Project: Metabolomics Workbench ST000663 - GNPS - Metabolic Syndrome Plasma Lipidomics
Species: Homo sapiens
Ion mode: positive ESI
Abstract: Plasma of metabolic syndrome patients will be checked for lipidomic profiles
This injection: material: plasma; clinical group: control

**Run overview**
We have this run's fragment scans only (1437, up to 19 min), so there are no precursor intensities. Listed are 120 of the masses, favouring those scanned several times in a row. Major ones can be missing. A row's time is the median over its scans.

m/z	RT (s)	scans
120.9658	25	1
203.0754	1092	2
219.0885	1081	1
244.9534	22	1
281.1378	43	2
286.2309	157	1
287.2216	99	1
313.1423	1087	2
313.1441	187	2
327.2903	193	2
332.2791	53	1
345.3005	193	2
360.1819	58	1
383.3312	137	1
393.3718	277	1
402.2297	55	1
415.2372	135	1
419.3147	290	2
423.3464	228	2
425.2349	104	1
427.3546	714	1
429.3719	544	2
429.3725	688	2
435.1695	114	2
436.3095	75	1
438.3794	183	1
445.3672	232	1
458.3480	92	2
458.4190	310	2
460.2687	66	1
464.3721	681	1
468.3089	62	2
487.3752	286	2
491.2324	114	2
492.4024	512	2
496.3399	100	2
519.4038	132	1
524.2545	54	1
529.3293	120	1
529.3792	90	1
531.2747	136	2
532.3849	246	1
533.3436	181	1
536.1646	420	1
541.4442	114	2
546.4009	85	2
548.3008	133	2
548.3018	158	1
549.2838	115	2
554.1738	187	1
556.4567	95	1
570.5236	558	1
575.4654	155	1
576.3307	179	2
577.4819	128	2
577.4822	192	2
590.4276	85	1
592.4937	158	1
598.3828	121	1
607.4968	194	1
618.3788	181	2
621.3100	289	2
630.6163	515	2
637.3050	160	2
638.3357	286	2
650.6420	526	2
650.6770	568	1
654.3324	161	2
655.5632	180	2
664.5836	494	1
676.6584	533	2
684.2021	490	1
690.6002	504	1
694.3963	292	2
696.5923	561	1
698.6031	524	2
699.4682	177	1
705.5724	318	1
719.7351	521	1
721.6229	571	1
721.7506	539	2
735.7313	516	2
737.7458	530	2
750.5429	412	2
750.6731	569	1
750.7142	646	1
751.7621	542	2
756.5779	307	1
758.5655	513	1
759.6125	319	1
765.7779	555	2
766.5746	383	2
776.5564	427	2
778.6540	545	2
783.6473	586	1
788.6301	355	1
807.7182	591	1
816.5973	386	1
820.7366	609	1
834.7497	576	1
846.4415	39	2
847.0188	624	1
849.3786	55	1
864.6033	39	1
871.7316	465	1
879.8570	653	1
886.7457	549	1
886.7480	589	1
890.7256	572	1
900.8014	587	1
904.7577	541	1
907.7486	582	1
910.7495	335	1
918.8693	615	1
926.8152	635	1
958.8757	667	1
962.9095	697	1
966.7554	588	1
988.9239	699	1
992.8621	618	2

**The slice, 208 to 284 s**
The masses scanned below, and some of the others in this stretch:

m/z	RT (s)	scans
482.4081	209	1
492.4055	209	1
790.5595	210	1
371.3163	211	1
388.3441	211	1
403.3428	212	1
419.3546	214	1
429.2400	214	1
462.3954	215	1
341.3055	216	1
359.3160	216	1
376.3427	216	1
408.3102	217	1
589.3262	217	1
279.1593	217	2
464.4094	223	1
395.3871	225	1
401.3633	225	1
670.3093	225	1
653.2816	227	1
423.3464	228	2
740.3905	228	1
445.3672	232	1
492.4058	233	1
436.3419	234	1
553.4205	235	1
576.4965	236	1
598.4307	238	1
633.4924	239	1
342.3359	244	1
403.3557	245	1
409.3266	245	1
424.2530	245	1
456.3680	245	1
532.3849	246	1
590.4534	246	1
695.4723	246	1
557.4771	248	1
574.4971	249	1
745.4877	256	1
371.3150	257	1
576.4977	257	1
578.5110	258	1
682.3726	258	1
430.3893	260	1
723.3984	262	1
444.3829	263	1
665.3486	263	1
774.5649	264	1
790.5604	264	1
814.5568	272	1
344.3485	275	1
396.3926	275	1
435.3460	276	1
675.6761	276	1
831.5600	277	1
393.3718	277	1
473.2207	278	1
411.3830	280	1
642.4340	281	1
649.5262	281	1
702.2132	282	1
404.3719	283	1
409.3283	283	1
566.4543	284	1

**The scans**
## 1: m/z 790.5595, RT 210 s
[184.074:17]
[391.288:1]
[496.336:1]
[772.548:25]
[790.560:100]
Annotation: Ion formula probably C42H81NO10P+. (p = 0.56). Likely class: Glycerophospholipids.
Fragment ions:
  790.560 precursor
  772.548 C42H79NO9P+ (loss of H2O)
  184.074 C5H15NO4P+

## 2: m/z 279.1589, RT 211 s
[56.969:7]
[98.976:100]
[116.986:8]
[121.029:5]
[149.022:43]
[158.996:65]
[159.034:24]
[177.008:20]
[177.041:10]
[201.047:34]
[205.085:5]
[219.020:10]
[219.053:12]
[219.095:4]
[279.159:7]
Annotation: Reads as calcium adduct ion (CaC10H27N2O4+). (p = 0.73)

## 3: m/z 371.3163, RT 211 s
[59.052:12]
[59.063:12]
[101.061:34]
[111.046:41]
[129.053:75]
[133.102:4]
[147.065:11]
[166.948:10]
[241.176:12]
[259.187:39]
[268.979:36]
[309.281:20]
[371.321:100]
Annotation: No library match. No confident formula. Fragments with one fitting formula: 133.102 C10H13+, 101.061 C5H9O2+.

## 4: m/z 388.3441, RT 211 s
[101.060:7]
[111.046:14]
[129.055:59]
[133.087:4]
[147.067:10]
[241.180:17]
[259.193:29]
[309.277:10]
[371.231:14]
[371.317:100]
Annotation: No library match. Formula candidates: C22H46NO4+, score 0.65. If C22H46NO4+: fragment formulas: 371.317 C22H43O4+, 309.277 C20H37O2+, 129.055 C6H9O3+, 101.060 C5H9O2+. Mass differences fit NH3 to 371.317.

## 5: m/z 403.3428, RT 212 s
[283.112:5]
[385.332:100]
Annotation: Ion formula probably C23H47O5+. This scan alone may not settle the call. (p = 0.72).
Candidates for C23H46O5 [M+H]+, with the chance of each:
  [2-hydroxy-3-(2-hydroxyethoxy)propyl] octadecanoate, CCCCCCCCCCCCCCCCCC(=O)OCC(O)COCCO 0.08
  1,2,3,5-tetrahydroxytricosan-4-one, CCCCCCCCCCCCCCCCCCC(O)C(=O)C(O)C(O)CO 0.03
  other 0.89
Fragment ions:
  385.332 C23H45O4+ (loss of H2O)

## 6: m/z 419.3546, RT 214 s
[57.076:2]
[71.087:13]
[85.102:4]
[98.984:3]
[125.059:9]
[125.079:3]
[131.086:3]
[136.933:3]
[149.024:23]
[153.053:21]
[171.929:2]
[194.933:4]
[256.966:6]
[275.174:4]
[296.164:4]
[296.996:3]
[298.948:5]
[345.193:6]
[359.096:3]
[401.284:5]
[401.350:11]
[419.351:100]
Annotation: Ion formula probably C27H47O3+. This scan alone may not settle the call.

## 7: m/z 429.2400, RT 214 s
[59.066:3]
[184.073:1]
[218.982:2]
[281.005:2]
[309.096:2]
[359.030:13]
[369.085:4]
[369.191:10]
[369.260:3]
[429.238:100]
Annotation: The ion is C24H38KO4+. Another ion of the same compound would help confirm this.

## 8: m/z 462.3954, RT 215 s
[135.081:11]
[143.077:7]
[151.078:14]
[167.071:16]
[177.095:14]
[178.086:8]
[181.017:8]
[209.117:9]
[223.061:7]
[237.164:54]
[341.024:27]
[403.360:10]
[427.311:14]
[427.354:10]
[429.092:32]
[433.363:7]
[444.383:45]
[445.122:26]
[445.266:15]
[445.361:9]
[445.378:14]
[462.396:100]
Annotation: Ion formula probably C29H52NO3+. This scan alone may not settle the call.

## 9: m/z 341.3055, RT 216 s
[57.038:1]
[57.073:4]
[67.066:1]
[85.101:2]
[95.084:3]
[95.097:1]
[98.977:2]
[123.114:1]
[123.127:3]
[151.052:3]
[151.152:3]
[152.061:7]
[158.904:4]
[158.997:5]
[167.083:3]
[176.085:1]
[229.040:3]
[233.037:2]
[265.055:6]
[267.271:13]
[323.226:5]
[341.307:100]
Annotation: Ion formula probably C21H41O3+. This scan alone may not settle the call.

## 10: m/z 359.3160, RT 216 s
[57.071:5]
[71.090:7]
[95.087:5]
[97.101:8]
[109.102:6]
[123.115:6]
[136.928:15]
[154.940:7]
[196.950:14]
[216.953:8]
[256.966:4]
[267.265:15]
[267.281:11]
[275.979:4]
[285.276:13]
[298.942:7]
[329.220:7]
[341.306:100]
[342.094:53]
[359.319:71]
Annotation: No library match. No confident formula. Mass differences fit H2O to 341.306. Fragments with one fitting formula: 109.102 C8H13+, 97.101 C7H13+, 95.087 C7H11+.

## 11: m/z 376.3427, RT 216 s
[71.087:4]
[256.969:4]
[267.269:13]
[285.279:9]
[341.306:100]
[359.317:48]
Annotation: C21H46NO4+; most likely C21H42O4 as [M+NH4]+. No structure assigned. (p = 1.00). Likely class: Glycerolipids.
Fragment ions:
  359.317 C21H43O4+ (loss of NH3)
  341.306 C21H41O3+ (loss of H2O + NH3)
  285.279 C18H37O2+ (loss of C3H9NO2)
  267.269 C18H35O+

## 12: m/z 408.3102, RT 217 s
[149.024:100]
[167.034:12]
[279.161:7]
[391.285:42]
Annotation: C24H42NO4+; most likely C24H38O4 as [M+NH4]+. No structure assigned. (p = 0.87). Likely class: Benzene and substituted derivatives.
Fragment ions:
  391.285 C24H39O4+ (loss of NH3)
  279.161 C16H23O4+
  167.034 C8H7O4+
  149.024 C8H5O3+

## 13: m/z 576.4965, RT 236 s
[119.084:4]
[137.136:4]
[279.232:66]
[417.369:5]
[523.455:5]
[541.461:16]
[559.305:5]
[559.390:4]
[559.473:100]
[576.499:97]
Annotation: C36H66NO4+; most likely C36H62O4 as [M+NH4]+. No structure assigned. (p = 0.96).
Fragment ions:
  576.499 precursor
  559.473 C36H63O4+ (loss of NH3)
  541.461 C36H61O3+ (loss of H2O + NH3)
  523.455 C36H59O2+ (loss of 2 H2O + NH3)
  279.232 C18H31O2+

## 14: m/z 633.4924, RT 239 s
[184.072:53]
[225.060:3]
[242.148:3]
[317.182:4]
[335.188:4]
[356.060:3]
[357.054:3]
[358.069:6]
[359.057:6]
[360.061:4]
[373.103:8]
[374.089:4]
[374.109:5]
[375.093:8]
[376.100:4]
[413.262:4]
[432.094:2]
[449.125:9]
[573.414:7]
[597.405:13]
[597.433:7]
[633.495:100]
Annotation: SM 29:1;O2, C34H69N2O6P, [M+H]+; sphingomyelin by its class-specific fragments.
Fragment ions:
  633.495 precursor
  317.182 C11H30N2O6P+
  184.072 C5H15NO4P+

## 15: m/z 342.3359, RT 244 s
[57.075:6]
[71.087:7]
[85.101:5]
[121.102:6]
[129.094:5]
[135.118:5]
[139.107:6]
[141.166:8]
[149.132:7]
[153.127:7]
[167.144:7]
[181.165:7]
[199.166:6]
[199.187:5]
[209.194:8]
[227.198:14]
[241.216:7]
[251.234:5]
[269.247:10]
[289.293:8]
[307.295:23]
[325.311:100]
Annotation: The ion is C21H44NO2+. (p = 0.91).
Fragment ions:
  325.311 C21H41O2+ (loss of NH3)
  269.247 C17H33O2+ (loss of C4H11N)
  241.216 C15H29O2+
  167.144 C11H19O+
  153.127 C10H17O+
  149.132 C11H17+
  135.118 C10H15+
  121.102 C9H13+
  85.101 C6H13+

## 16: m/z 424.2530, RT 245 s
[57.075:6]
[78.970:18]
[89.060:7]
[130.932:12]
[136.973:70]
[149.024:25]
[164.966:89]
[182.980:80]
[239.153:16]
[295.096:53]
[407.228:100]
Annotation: C20H42NO4S2+; most likely C20H38O4S2 as [M+NH4]+. No structure assigned.

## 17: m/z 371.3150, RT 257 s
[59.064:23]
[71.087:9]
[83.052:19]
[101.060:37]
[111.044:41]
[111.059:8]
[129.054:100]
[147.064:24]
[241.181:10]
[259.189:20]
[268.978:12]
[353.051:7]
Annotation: Neutral formula C22H42O4 ([M+H]+); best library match Di(2-ethylhexyl) adipate, SMILES C(OC(=O)CCCCC(=O)OCC(CC)CCCC)C(CC)CCCC. Stereochemistry is not determined.
Fragment ions:
  259.189 C14H27O4+ (piece *OC(=O)CCCCC(=O)OCC(CC)CCCC)
  241.181 C14H25O3+ (piece *C(=O)CCCCC(=O)OCC(CC)CCCC)
  129.054 C6H9O3+
  111.044 C6H7O2+
  101.060 C5H9O2+
  71.087 C5H11+

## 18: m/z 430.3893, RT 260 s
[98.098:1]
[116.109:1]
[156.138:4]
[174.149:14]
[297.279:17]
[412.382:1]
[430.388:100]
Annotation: C25H52NO4+; most likely C25H51NO4 as [M+H]+. No structure assigned. (p = 0.98). Likely class: Fatty Acyls.
Candidates for C25H51NO4 [M+H]+, with the chance of each:
  CCCCCCCCCCCCCCCC(=O)OC(C)CN(CC(C)O)CC(C)O (in silico) 0.17
  other 0.83
Fragment ions:
  430.388 precursor
  412.382 C25H50NO3+ (loss of H2O)
  297.279 C19H37O2+
  174.149 C9H20NO2+
  156.138 C9H18NO+

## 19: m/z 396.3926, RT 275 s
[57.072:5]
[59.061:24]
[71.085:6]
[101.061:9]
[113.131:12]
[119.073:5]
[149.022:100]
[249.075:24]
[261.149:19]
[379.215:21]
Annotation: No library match. No confident formula. Fragments with one fitting formula: 101.061 C5H9O2+, 71.085 C5H11+, 59.061 C2H7N2+.

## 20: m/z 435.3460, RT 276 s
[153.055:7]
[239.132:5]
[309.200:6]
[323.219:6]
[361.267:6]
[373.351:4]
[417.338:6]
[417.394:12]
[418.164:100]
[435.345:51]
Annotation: Ion formula probably C27H47O4+.

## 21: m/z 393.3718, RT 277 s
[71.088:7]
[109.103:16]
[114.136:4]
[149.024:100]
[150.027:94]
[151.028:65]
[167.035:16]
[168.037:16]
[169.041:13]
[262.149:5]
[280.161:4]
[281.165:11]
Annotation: Ion formula probably C26H49O2+. Another ion of the same compound would help confirm this. Much of the strong signal is not assigned to this ion.

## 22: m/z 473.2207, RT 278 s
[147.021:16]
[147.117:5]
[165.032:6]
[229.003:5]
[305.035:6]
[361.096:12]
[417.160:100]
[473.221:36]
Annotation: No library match. Formula candidates: C23H39O6P2+, score 0.24. Mass differences fit C4H8 to 417.160. Fragments with one fitting formula: 147.117 C11H15+.

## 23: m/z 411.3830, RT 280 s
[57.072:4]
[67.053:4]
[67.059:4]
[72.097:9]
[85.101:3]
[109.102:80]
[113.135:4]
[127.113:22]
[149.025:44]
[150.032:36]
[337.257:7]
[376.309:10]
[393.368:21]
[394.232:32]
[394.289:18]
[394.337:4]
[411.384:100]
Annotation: The ion is C26H51O3+.

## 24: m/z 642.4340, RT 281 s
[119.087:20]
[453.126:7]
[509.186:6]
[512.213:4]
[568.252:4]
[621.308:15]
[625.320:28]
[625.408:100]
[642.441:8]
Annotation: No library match. Formula candidates: C38H60NO7+, score 0.30. Mass differences fit NH3 to 625.408. Fragments with one fitting formula: 119.087 C9H11+.

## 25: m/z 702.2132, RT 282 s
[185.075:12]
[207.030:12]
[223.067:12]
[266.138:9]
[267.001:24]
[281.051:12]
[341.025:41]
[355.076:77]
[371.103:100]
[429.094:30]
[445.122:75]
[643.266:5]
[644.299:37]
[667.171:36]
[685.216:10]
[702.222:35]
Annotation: Reads as siloxane background ion. (p = 0.95)

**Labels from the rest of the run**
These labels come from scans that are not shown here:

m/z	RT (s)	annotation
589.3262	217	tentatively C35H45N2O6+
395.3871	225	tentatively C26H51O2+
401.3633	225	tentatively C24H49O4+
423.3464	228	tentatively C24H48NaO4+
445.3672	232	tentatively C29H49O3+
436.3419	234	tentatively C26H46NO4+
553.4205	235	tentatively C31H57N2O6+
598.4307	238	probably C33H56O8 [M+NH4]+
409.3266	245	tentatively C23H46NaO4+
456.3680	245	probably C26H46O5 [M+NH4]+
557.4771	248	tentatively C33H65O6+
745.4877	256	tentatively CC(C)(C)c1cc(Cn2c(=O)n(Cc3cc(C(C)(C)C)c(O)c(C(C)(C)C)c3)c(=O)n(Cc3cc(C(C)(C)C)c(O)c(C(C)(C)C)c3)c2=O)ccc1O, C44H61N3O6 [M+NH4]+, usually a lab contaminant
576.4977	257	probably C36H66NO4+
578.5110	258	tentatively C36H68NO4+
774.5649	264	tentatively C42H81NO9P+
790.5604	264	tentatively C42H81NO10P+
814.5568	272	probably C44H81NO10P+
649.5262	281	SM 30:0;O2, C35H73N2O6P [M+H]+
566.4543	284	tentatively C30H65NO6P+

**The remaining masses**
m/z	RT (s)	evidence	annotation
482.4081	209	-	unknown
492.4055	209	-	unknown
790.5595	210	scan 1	tentatively C42H81NO10P+
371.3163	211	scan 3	unknown
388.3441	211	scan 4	unknown
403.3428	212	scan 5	tentatively C23H47O5+
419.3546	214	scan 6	tentatively C27H47O3+
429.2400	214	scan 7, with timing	probably [M+K]+ of the molecule that gives 408.3102 (C24H38O4)
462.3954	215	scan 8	tentatively C29H52NO3+
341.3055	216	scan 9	tentatively C21H41O3+
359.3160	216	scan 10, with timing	probably [M+H]+ of the molecule that gives 376.3427 (C21H42O4)
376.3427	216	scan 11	probably C21H42O4 [M+NH4]+
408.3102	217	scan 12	probably C24H38O4 [M+NH4]+
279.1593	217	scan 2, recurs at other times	probably a calcium adduct ion (perhaps background, or a peak's tail)
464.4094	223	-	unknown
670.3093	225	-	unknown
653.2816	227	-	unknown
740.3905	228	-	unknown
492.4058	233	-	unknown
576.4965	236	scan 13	probably C36H62O4 [M+NH4]+
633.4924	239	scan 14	SM 29:1;O2, C34H69N2O6P [M+H]+
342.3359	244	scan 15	C21H44NO2+
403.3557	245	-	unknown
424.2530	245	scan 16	probably C20H38O4S2 [M+NH4]+
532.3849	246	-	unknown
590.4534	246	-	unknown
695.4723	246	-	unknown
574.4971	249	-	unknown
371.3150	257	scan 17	putatively Di(2-ethylhexyl) adipate, C22H42O4 [M+H]+, usually a lab contaminant
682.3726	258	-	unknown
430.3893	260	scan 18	probably C25H51NO4 [M+H]+
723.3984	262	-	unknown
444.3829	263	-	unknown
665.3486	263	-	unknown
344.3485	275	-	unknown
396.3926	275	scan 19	unknown
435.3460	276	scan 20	tentatively C27H47O4+
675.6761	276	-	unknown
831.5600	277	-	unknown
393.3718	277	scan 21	tentatively C26H49O2+ (the spectrum may be mixed)
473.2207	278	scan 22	unknown
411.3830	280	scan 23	probably C26H51O3+
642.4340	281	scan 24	unknown
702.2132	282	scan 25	probably a siloxane background ion
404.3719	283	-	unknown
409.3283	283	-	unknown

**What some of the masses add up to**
- At 216 s, 2 masses probably come from one molecule, C21H42O4: 376.3427 [M+NH4]+ and 359.3160 [M+H]+.
- At 217 s, 2 masses probably come from one molecule, C24H38O4: 408.3102 [M+NH4]+ and 429.2400 [M+K]+.